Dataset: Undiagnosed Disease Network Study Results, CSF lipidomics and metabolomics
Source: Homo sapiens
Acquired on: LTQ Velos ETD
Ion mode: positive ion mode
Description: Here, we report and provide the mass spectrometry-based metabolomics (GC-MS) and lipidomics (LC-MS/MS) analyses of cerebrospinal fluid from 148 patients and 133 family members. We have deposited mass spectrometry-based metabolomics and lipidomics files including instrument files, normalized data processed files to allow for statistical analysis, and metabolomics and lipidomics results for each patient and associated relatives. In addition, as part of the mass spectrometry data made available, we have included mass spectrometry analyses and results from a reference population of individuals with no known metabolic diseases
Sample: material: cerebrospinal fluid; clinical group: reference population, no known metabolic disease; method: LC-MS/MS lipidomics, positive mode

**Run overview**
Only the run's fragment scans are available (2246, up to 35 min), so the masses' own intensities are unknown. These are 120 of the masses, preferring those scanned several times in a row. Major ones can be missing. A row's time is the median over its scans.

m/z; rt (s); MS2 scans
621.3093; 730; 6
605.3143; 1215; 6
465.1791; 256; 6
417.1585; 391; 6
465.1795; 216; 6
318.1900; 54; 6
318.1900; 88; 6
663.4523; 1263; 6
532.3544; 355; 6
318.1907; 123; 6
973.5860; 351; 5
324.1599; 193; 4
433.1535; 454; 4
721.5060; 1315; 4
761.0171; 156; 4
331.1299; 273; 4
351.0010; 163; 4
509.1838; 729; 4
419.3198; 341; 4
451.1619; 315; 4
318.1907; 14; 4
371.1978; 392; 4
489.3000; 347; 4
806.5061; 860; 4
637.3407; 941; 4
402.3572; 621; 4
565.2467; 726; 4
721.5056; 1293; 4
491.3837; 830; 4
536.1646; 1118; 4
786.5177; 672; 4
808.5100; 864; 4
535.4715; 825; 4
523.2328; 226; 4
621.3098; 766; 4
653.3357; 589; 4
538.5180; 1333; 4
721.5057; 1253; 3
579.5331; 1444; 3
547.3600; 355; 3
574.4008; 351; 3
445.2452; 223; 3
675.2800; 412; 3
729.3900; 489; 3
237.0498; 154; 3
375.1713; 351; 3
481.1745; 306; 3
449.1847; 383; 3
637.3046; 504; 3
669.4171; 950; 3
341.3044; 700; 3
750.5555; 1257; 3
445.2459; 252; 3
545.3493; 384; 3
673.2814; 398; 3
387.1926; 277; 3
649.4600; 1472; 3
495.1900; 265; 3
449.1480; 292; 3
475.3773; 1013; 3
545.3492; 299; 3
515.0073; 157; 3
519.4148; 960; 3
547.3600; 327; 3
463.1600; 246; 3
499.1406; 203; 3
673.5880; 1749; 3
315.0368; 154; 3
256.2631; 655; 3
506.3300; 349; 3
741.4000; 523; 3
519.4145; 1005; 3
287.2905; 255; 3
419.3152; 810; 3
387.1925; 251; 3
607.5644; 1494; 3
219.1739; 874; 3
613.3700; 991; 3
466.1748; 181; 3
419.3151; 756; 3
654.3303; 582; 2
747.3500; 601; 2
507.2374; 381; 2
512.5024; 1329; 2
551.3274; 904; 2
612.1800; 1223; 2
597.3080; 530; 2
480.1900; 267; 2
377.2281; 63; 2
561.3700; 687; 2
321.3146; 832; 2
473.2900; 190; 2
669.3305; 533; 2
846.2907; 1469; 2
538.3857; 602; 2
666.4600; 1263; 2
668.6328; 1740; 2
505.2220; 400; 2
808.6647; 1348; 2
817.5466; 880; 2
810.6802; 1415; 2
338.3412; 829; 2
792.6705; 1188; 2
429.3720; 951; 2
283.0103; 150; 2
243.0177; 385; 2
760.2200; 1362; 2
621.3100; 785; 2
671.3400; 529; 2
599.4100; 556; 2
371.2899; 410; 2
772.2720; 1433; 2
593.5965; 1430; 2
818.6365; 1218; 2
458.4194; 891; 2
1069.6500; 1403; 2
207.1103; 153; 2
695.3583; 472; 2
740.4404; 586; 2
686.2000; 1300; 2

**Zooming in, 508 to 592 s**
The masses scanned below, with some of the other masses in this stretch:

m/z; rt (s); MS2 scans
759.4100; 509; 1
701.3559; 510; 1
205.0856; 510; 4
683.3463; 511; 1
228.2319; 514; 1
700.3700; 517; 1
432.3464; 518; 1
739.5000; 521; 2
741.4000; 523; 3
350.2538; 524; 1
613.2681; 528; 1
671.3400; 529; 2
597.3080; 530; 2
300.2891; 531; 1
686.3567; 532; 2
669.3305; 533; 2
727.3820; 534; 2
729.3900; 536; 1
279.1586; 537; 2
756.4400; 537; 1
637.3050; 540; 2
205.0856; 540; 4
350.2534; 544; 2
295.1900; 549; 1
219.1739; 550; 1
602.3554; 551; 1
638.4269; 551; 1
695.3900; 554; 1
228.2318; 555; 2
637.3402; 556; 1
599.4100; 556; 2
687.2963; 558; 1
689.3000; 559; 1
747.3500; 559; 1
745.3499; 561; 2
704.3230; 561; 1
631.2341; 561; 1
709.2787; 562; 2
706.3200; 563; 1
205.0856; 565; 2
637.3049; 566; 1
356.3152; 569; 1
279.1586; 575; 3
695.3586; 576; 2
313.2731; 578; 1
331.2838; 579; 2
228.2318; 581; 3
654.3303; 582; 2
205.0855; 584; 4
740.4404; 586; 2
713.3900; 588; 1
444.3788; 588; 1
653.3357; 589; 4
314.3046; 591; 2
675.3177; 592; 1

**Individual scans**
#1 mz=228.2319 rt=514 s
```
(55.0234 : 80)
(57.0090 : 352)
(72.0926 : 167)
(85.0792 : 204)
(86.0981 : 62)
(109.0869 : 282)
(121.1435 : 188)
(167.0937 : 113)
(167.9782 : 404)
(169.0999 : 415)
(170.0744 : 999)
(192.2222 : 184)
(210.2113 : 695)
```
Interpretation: Best ion formula, uncertain: C14H30NO+. A better scan would help confirm this. Some main peaks are unassigned, so the spectrum may be mixed.

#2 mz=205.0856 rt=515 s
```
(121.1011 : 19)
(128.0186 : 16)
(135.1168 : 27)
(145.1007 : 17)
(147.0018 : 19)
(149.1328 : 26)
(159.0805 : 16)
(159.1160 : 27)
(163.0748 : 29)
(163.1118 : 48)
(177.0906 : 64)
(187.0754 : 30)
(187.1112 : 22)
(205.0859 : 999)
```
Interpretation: Best ion formula, uncertain: C12H13O3+.

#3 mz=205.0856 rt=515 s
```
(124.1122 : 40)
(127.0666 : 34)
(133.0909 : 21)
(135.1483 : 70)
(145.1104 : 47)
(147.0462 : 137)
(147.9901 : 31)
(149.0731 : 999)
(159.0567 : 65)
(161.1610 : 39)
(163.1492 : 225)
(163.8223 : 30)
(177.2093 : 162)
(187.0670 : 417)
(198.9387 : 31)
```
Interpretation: Best ion formula, uncertain: C12H13O3+. A better scan would help confirm this. Some main peaks are unassigned, so the spectrum may be mixed.

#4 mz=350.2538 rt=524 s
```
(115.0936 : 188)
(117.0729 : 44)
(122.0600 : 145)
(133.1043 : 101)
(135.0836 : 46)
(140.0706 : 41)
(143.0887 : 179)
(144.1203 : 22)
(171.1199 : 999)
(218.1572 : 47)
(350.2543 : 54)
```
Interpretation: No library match. Candidate ion formulas, none certain: C21H36NOS+, score 0.08.

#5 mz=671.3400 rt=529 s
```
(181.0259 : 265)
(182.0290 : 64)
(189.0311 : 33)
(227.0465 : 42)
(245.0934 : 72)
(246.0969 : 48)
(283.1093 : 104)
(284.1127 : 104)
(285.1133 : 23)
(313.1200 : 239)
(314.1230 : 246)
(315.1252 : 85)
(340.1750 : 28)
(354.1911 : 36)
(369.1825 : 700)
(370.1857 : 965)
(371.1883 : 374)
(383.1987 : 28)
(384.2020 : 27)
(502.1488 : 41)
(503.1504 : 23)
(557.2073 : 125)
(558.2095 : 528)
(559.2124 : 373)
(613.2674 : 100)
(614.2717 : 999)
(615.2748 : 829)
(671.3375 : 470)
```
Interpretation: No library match. Candidate ion formulas, none certain: C35H52NaO11+, score 0.08. Neutral losses: C4H8 to 615.2748.

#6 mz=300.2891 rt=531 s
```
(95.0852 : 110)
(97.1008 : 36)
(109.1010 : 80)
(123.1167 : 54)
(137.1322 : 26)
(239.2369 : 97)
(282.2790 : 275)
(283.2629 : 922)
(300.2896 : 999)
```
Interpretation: Level 3: related to the [M+H]+ ion of Myristoyl Ethanolamide, CCCCCCCCCCCCCC(=O)NCCO, with +C2H4 (+28.0313 Da). Formula C18H37NO2, [M+H]+. Probably C2H4 more (chain two carbons longer, or two methyls); the site is not known. Treat the relationship as a lead only.
Peak assignments: 300.2896 precursor; 283.2629 C18H35O2+ loss of NH3; 282.2790 C18H36NO+ loss of H2O; 239.2369 C16H31O+ loss of C2H7NO; 137.1322 C10H17+; 123.1167 C9H15+; 109.1010 C8H13+; 97.1008 C7H13+; 95.0852 C7H11+

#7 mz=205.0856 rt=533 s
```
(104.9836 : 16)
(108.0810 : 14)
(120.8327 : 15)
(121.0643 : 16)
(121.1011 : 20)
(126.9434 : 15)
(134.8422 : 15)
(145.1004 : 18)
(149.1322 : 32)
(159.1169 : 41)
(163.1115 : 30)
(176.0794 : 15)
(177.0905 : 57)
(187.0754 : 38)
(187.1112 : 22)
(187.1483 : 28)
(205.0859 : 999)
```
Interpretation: Best ion formula, uncertain: C12H13O3+.

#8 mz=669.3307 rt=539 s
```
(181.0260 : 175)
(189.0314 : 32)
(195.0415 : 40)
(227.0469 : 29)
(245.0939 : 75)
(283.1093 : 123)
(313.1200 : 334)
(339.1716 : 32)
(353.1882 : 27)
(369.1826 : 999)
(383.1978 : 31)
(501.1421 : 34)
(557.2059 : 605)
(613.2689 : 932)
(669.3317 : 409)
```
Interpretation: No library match. Candidate ion formulas, none certain: C41H46N2NaO5+, score 0.23. Neutral losses: C4H8 to 613.2689.

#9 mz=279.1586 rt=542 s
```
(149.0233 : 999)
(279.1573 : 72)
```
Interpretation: Likely formula C16H22O4 ([M+H]+, ion C16H23O4+). Confidence 0.86. Class: Benzene and substituted derivatives.
Possible structures for C16H22O4 [M+H]+ (probability): Dibutyl phthalate, CCCCOC(=O)c1ccccc1C(=O)OCCCC 0.34; Diisobutyl phthalate, CC(C)COC(=O)c1ccccc1C(=O)OCC(C)C 0.05; Octyl hydrogen phthalate, CCCCCCCCOC(=O)c1ccccc1C(=O)O 0.05; other 0.56
Peak assignments: 279.1573 precursor; 149.0233 C8H5O3+

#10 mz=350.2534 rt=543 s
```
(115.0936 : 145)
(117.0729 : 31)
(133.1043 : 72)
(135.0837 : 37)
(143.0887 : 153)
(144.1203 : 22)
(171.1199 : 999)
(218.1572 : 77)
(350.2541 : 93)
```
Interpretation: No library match. Candidate ion formulas, none certain: C21H36NOS+, score 0.43.

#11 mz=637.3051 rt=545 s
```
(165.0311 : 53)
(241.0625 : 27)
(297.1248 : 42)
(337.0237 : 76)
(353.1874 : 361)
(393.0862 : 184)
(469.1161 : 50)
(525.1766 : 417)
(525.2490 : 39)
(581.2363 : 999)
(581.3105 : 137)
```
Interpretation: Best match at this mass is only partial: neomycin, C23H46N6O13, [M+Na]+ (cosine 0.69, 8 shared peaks). No confident formula.

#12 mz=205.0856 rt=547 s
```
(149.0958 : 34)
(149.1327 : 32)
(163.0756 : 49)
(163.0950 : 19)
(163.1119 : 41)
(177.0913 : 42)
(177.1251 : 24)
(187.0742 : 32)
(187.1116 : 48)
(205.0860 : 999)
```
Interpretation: Best ion formula, uncertain: C12H13O3+.

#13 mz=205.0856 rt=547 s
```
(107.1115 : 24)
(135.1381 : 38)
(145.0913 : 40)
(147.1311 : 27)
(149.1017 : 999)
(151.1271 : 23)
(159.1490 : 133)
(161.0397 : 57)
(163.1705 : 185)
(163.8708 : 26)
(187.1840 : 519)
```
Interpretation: Best ion formula, uncertain: C12H13O3+. A better scan would help confirm this. Some main peaks are unassigned, so the spectrum may be mixed.

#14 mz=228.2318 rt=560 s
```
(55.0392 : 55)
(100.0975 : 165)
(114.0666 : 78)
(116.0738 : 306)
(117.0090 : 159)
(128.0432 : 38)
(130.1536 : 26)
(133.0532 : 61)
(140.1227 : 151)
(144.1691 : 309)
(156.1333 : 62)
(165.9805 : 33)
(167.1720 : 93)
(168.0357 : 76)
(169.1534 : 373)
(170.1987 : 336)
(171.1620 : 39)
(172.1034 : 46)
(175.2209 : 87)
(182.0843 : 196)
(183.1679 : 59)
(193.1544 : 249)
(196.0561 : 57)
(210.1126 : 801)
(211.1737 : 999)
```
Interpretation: Best ion formula, uncertain: C14H30NO+. A better scan would help confirm this.

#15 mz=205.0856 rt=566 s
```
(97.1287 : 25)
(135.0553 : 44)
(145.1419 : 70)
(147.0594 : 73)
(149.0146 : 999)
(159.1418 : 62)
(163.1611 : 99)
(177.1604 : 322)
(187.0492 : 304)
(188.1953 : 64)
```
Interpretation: Composition C12H13O3+; not identified further. A better scan would help confirm this. Some main peaks are unassigned, so the spectrum may be mixed.

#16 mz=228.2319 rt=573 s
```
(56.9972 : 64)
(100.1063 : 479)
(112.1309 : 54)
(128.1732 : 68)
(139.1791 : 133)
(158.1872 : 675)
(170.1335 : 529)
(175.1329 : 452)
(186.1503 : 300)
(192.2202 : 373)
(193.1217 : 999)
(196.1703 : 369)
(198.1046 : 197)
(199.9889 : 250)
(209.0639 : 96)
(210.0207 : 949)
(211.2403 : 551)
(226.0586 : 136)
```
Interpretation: Best ion formula, uncertain: C14H30NO+. A better scan would help confirm this. Some main peaks are unassigned, so the spectrum may be mixed.

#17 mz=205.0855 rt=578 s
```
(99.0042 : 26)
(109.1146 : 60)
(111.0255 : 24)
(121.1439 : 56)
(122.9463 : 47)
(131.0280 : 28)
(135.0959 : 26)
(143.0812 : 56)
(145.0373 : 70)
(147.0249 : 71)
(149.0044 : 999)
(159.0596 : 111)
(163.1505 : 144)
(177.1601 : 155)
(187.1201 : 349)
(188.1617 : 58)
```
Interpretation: Composition C12H13O3+; not identified further. A better scan would help confirm this. Some main peaks are unassigned, so the spectrum may be mixed.

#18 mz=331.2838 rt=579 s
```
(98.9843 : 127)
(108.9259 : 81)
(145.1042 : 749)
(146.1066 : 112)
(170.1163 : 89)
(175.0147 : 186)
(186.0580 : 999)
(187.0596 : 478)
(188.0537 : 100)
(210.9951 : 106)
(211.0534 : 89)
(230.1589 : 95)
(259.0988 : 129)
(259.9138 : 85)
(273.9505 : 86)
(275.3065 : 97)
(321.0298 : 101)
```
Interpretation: Best ion formula, uncertain: C19H39O4+. A better scan would help confirm this.

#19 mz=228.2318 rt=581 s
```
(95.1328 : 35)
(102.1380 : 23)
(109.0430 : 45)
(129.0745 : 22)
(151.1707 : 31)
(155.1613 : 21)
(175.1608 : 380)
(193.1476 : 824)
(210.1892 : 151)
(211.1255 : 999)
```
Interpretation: Composition C14H30NO+; not identified further. A better scan would help confirm this. Some main peaks are unassigned, so the spectrum may be mixed.

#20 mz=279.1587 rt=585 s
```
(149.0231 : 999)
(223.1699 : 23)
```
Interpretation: Likely formula C16H22O4 ([M+H]+, ion C16H23O4+). Confidence 0.90. Class: Benzene and substituted derivatives.
Peak assignments: 149.0231 C8H5O3+

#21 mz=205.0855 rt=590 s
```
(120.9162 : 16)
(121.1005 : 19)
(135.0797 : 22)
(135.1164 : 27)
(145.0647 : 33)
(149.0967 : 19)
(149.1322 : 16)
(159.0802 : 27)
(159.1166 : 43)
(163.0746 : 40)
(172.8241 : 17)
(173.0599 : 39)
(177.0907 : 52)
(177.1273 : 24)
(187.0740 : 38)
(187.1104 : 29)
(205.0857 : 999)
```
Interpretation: Best ion formula, uncertain: C12H13O3+. Confidence 0.80.
Peak assignments: 205.0857 precursor; 177.0907 C11H13O2+ loss of CO; 173.0599 C11H9O2+ loss of CH4O; 163.0746 C10H11O2+ loss of C2H2O; 159.0802 C11H11O+ loss of CH2O2; 149.0967 C10H13O+ loss of C2O2; 145.0647 C10H9O+ loss of C2H4O2; 135.0797 C9H11O+ loss of C3H2O2; 121.1005 C9H13+ loss of C3O3

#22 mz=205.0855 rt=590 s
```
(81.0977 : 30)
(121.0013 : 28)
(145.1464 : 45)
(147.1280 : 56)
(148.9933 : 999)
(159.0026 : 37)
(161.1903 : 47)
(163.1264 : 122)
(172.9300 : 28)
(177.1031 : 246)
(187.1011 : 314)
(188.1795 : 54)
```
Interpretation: Best ion formula, uncertain: C12H13O3+. A better scan would help confirm this. Some main peaks are unassigned, so the spectrum may be mixed.

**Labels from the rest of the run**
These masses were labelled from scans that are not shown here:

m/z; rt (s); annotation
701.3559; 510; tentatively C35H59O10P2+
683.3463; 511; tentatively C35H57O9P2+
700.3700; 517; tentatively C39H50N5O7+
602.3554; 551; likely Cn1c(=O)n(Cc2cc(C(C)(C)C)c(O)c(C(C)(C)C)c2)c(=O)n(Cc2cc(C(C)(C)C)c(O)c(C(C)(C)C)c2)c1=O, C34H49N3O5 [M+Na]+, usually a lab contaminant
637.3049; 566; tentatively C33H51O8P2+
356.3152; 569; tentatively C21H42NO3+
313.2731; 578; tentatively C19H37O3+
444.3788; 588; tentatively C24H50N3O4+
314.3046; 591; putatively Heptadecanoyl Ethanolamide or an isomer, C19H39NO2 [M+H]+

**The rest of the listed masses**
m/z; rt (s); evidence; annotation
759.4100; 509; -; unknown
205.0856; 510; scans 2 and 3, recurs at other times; tentatively C12H13O3+ (perhaps background, or a peak's tail)
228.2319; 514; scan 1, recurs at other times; tentatively C14H30NO+ (the spectrum may be mixed) (perhaps background, or a peak's tail)
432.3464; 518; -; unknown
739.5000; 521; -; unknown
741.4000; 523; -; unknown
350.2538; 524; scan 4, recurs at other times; unknown (perhaps background, or a peak's tail)
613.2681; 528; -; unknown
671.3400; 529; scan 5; unknown
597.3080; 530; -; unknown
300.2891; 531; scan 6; probably C18H37NO2 [M+H]+
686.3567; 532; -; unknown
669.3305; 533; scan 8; unknown
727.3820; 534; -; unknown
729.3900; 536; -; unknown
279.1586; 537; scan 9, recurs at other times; probably C16H22O4 [M+H]+ (perhaps background, or a peak's tail)
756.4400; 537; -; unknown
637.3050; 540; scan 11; unknown
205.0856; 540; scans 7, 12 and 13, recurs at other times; tentatively C12H13O3+ (perhaps background, or a peak's tail)
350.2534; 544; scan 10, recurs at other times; unknown (perhaps background, or a peak's tail)
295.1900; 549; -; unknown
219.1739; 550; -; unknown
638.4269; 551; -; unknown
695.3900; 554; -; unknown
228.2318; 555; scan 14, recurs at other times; tentatively C14H30NO+ (perhaps background, or a peak's tail)
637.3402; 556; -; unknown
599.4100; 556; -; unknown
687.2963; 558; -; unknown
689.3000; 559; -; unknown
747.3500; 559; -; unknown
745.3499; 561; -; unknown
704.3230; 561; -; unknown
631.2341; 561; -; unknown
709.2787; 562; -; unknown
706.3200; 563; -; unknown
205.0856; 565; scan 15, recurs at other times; probably C12H13O3+ (the spectrum may be mixed) (perhaps background, or a peak's tail)
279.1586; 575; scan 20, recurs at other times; probably C16H22O4 [M+H]+ (perhaps background, or a peak's tail)
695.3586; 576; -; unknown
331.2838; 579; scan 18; tentatively C19H39O4+
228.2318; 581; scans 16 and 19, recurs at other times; tentatively C14H30NO+ (the spectrum may be mixed) (perhaps background, or a peak's tail)
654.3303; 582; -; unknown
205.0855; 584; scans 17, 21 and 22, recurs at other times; probably C12H13O3+ (the spectrum may be mixed) (perhaps background, or a peak's tail)
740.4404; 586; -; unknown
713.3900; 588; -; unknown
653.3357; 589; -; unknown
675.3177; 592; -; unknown